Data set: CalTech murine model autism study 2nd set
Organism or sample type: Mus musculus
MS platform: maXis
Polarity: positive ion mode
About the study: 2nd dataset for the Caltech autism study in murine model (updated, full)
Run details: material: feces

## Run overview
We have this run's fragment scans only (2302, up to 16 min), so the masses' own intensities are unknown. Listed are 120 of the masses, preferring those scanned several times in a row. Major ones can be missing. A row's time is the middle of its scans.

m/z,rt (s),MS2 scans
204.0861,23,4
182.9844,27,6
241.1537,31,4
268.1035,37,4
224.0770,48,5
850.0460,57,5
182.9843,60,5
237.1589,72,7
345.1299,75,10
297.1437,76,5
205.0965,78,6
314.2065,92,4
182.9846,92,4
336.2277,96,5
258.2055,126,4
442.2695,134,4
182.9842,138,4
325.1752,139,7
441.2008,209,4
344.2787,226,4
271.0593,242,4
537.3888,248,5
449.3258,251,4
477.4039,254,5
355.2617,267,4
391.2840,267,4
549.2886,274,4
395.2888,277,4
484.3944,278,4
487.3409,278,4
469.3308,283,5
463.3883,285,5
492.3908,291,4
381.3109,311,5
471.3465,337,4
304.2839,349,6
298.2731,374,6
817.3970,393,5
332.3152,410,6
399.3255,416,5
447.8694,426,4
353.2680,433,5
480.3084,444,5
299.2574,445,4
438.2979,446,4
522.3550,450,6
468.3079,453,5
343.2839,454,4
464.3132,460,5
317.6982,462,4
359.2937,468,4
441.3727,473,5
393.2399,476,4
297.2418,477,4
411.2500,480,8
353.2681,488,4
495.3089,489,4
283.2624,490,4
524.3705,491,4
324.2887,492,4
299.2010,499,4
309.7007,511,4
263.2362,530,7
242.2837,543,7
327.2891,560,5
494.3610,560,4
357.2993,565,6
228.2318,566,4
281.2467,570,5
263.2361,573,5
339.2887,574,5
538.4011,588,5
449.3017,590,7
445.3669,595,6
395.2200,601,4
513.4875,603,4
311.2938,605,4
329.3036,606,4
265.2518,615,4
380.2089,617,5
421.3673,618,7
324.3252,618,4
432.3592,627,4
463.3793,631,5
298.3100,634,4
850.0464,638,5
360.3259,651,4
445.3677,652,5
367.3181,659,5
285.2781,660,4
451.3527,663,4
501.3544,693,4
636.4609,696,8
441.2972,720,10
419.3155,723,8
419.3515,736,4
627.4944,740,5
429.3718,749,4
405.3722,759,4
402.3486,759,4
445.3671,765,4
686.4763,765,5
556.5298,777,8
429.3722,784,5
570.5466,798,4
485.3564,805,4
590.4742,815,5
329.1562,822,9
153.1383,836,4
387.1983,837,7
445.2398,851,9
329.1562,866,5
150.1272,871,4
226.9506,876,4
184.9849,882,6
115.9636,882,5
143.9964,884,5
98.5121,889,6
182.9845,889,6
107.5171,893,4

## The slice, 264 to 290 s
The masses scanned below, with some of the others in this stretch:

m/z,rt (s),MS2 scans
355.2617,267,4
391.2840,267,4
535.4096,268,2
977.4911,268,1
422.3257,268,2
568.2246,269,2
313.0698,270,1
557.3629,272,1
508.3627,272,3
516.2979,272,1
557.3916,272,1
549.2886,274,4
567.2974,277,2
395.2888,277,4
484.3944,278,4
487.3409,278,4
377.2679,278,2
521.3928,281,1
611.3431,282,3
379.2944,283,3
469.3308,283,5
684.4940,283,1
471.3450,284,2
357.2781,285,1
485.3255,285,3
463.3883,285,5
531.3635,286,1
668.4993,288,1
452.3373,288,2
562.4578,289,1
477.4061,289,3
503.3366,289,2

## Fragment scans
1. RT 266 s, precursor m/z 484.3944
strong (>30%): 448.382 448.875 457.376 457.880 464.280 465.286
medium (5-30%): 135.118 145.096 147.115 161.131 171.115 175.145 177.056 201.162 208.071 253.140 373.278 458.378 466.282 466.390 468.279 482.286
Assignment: Low-mass fragments fit 145.096 C6H13N2O2+, 135.118 C10H15+.

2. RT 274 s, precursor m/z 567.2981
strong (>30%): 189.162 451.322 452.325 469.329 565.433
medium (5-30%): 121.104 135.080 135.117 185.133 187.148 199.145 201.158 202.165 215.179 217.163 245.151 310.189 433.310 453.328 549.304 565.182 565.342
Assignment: Best ion formula, uncertain: C30H47O8S+.

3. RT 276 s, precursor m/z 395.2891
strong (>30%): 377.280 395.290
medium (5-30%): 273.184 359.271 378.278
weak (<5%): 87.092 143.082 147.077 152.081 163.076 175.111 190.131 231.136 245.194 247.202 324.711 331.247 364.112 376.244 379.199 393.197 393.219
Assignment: Best ion formula, uncertain: C22H39N2O4+. A better scan would help confirm this.
Peak assignments: 395.290 C22H39N2O4+ precursor; 377.280 C22H37N2O3+ loss of H2O; 247.202 C12H27N2O3+; 175.111 C12H15O+; 147.077 C5H11N2O3+; 87.092 C4H11N2+

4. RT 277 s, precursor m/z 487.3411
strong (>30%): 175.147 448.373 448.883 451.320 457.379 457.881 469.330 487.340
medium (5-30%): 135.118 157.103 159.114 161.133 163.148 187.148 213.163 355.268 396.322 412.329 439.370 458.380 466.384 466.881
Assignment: Best ion formula, uncertain: C30H47O5+. Much of the strong signal is not assigned to this ion.

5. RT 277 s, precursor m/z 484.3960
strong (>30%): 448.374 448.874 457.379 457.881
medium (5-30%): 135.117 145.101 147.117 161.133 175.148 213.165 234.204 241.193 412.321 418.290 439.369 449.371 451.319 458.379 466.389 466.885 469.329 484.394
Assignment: Precursor loses 2 H2O to 448.374. Low-mass fragments fit 147.117 C11H15+, 145.101 C11H13+, 135.117 C10H15+.

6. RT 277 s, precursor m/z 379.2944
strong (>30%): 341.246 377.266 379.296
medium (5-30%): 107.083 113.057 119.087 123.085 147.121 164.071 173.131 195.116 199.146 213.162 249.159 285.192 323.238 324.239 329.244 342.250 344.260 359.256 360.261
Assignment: Best ion formula, uncertain: C22H39N2O3+. A better scan would help confirm this. Much of the strong signal is not assigned to this ion.

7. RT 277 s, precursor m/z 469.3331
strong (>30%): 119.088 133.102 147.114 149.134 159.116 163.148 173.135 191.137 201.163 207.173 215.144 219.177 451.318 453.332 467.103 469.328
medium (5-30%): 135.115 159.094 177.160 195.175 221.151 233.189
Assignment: Composition C30H45O4+; not identified further. Much of the strong signal is not assigned to this ion.

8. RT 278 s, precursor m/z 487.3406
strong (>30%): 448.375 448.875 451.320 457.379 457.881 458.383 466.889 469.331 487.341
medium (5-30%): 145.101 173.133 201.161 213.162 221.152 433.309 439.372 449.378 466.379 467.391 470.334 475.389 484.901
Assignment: Composition C30H47O5+; not identified further. A better scan would help confirm this. Much of the strong signal is not assigned to this ion.

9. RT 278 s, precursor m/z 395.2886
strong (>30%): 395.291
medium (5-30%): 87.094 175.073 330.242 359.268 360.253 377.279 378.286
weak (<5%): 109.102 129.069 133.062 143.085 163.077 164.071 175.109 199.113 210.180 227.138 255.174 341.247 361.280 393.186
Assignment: Best ion formula, uncertain: C22H39N2O4+. A better scan would help confirm this.
Peak assignments: 395.291 C22H39N2O4+ precursor; 378.286 C22H38N2O3+•; 377.279 C22H37N2O3+ loss of H2O; 360.253 C22H34NO3+ loss of H2O + NH3; 359.268 C22H35N2O2+ loss of 2 H2O; 330.242 C21H32NO2+; 227.138 C11H19N2O3+; 175.073 C11H11O2+; 164.071 C9H10NO2+; 143.085 C11H11+; 129.069 C10H9+; 109.102 C8H13+

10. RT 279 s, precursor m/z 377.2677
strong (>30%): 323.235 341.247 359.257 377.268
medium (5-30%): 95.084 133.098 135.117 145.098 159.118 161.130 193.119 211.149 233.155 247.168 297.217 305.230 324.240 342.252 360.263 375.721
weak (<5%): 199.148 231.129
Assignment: Likely formula C23H36O4 ([M+H]+, ion C23H37O4+). Class: Steroids and steroid derivatives.
Peak assignments: 377.268 C23H37O4+ precursor; 360.263 C23H36O3+•; 359.257 C23H35O3+ loss of H2O; 341.247 C23H33O2+ loss of 2 H2O; 323.235 C23H31O+ loss of 3 H2O; 247.168 C16H23O2+; 199.148 C15H19+; 135.117 C10H15+

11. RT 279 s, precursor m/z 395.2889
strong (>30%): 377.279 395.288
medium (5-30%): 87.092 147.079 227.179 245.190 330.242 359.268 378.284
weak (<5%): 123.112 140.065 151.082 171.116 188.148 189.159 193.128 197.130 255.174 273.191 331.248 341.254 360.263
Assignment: Best ion formula, uncertain: C22H39N2O4+. A better scan would help confirm this.
Peak assignments: 395.288 C22H39N2O4+ precursor; 377.279 C22H37N2O3+ loss of H2O; 359.268 C22H35N2O2+ loss of 2 H2O; 331.248 C21H33NO2+•; 330.242 C21H32NO2+; 245.190 C17H25O+; 189.159 C9H21N2O2+; 171.116 C13H15+; 147.079 C10H11O+; 87.092 C4H11N2+

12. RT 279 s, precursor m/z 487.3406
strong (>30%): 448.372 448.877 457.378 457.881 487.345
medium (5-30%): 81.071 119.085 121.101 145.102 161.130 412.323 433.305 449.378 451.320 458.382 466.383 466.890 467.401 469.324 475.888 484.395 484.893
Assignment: Best ion formula, uncertain: C30H47O5+. A better scan would help confirm this. Much of the strong signal is not assigned to this ion.

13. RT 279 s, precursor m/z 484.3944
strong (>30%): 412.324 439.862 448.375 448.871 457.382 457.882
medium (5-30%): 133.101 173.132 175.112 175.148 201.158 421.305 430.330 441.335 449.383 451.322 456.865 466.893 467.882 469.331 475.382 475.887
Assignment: Precursor loses HCN to 457.382. Low-mass fragments fit 173.132 C13H17+, 133.101 C10H13+.

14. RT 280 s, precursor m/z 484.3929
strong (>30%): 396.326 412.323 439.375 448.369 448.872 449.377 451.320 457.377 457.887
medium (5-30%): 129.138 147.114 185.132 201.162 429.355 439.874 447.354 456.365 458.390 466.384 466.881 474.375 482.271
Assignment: Precursor loses 2 H2O to 448.369. Low-mass fragments fit 129.138 C7H17N2+.

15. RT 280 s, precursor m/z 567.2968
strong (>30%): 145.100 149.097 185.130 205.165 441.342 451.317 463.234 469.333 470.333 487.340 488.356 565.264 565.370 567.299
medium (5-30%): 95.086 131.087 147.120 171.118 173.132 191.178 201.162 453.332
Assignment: Best ion formula, uncertain: C30H47O8S+. A better scan would help confirm this.

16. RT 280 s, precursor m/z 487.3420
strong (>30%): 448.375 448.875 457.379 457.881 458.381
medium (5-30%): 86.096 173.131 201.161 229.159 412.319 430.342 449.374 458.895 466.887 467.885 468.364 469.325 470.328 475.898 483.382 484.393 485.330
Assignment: Low-mass fragments fit 86.096 C5H12N+. Commonly read as 86.096 (leucine or isoleucine immonium), though other structures fit.

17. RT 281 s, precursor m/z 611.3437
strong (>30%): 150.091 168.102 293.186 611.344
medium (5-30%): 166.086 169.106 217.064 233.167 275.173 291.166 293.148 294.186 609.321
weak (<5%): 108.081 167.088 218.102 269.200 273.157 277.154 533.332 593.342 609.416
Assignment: Likely formula C33H46N4O7 ([M+H]+, ion C33H47N4O7+).
Peak assignments: 611.344 C33H47N4O7+ precursor; 294.186 C20H24NO+; 293.186 C16H25N2O3+; 293.148 C15H21N2O4+; 277.154 C15H21N2O3+; 275.173 C16H23N2O2+; 217.064 C16H9O+; 168.102 C9H14NO2+; 166.086 C9H12NO2+; 150.091 C9H12NO+; 108.081 C7H10N+

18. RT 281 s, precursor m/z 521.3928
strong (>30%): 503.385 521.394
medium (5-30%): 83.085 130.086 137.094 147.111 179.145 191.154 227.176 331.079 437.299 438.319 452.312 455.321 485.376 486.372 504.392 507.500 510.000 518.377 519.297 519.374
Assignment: Best ion formula, uncertain: C30H53N2O5+. A better scan would help confirm this.

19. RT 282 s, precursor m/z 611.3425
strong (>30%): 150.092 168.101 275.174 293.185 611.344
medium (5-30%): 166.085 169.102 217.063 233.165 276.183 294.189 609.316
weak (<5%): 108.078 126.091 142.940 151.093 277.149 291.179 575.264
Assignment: Likely formula C33H46N4O7 ([M+H]+, ion C33H47N4O7+). Class: Tetrapyrroles and derivatives.
Peak assignments: 611.344 C33H47N4O7+ precursor; 293.185 C16H25N2O3+; 275.174 C16H23N2O2+; 233.165 C14H21N2O+; 168.101 C9H14NO2+; 166.085 C9H12NO2+; 150.092 C9H12NO+; 126.091 C7H12NO+

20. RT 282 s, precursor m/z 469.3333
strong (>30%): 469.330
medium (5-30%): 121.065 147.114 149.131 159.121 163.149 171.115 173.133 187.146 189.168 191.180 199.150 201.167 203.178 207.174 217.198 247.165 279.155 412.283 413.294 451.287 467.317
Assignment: Best ion formula, uncertain: C30H45O4+.

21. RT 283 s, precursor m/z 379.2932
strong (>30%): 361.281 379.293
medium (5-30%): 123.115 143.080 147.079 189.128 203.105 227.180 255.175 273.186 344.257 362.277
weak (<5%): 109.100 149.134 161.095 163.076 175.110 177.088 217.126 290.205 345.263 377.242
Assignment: Best ion formula, uncertain: C22H39N2O3+. A better scan would help confirm this.

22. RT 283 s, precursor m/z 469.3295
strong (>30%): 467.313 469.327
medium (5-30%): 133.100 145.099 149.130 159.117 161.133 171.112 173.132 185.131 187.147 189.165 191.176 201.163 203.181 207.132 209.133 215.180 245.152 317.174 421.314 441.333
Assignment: Best ion formula, uncertain: C30H45O4+. A better scan would help confirm this.

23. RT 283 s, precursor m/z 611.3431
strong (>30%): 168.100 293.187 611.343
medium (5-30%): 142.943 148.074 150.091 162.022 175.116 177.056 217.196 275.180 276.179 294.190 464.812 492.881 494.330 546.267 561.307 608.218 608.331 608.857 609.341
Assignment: Likely formula C33H46N4O7 ([M+H]+, ion C33H47N4O7+). Class: Tetrapyrroles and derivatives. A better scan would help confirm this.
Peak assignments: 611.343 C33H47N4O7+ precursor; 561.307 C32H41N4O5+; 276.179 C13H26NO5+; 275.180 C21H23+; 217.196 C16H25+; 177.056 C13H7N+•; 150.091 C9H12NO+; 148.074 C9H10NO+

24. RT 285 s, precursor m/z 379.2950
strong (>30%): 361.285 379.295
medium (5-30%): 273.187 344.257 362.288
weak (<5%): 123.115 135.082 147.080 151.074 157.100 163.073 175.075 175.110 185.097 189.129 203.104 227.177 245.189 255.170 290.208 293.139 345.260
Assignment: Likely formula C22H38N2O3 ([M+H]+, ion C22H39N2O3+).
Peak assignments: 379.295 C22H39N2O3+ precursor; 361.285 C22H37N2O2+ loss of H2O; 344.257 C22H34NO2+ loss of H2O + NH3; 255.170 C13H23N2O3+; 245.189 C17H25O+; 175.110 C12H15O+; 157.100 C12H13+; 151.074 C9H11O2+; 147.080 C10H11O+

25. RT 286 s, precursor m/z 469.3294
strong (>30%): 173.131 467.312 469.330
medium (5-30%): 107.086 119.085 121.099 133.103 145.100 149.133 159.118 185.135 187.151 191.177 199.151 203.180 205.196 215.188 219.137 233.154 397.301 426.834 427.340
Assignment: Best ion formula, uncertain: C30H45O4+.

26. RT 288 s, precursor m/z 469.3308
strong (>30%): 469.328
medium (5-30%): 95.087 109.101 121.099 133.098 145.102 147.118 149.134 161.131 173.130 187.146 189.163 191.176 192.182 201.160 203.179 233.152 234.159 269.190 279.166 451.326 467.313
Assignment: Best ion formula, uncertain: C30H45O4+.

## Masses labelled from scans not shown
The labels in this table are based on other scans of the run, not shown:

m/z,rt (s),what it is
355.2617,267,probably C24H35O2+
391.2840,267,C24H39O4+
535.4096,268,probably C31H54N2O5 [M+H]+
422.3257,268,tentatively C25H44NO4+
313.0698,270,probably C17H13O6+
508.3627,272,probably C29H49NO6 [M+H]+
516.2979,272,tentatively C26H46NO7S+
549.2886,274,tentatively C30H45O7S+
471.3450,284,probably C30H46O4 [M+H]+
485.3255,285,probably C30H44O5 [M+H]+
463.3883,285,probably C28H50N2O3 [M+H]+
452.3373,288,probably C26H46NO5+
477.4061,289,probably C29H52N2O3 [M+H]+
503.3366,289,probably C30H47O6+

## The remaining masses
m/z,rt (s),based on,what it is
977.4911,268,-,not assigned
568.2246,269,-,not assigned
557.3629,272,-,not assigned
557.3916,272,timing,probably [M+Na]+ of the molecule that gives 535.4096 (C31H54N2O5)
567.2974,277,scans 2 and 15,tentatively C30H47O8S+
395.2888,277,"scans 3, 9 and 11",tentatively C22H39N2O4+
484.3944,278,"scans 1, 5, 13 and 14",not assigned
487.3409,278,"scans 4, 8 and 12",tentatively C30H47O5+ (the spectrum may be mixed)
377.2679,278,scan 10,probably C23H36O4 [M+H]+
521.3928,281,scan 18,tentatively C30H53N2O5+
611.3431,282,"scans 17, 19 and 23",probably C33H46N4O7 [M+H]+
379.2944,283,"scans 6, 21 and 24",probably C22H38N2O3 [M+H]+
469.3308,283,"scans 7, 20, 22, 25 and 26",probably C30H45O4+ (the spectrum may be mixed)
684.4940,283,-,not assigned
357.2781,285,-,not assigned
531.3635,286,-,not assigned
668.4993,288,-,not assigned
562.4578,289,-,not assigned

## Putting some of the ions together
- At 268 s, 2 masses probably come from one molecule, C31H54N2O5: 535.4096 [M+H]+ and 557.3916 [M+Na]+.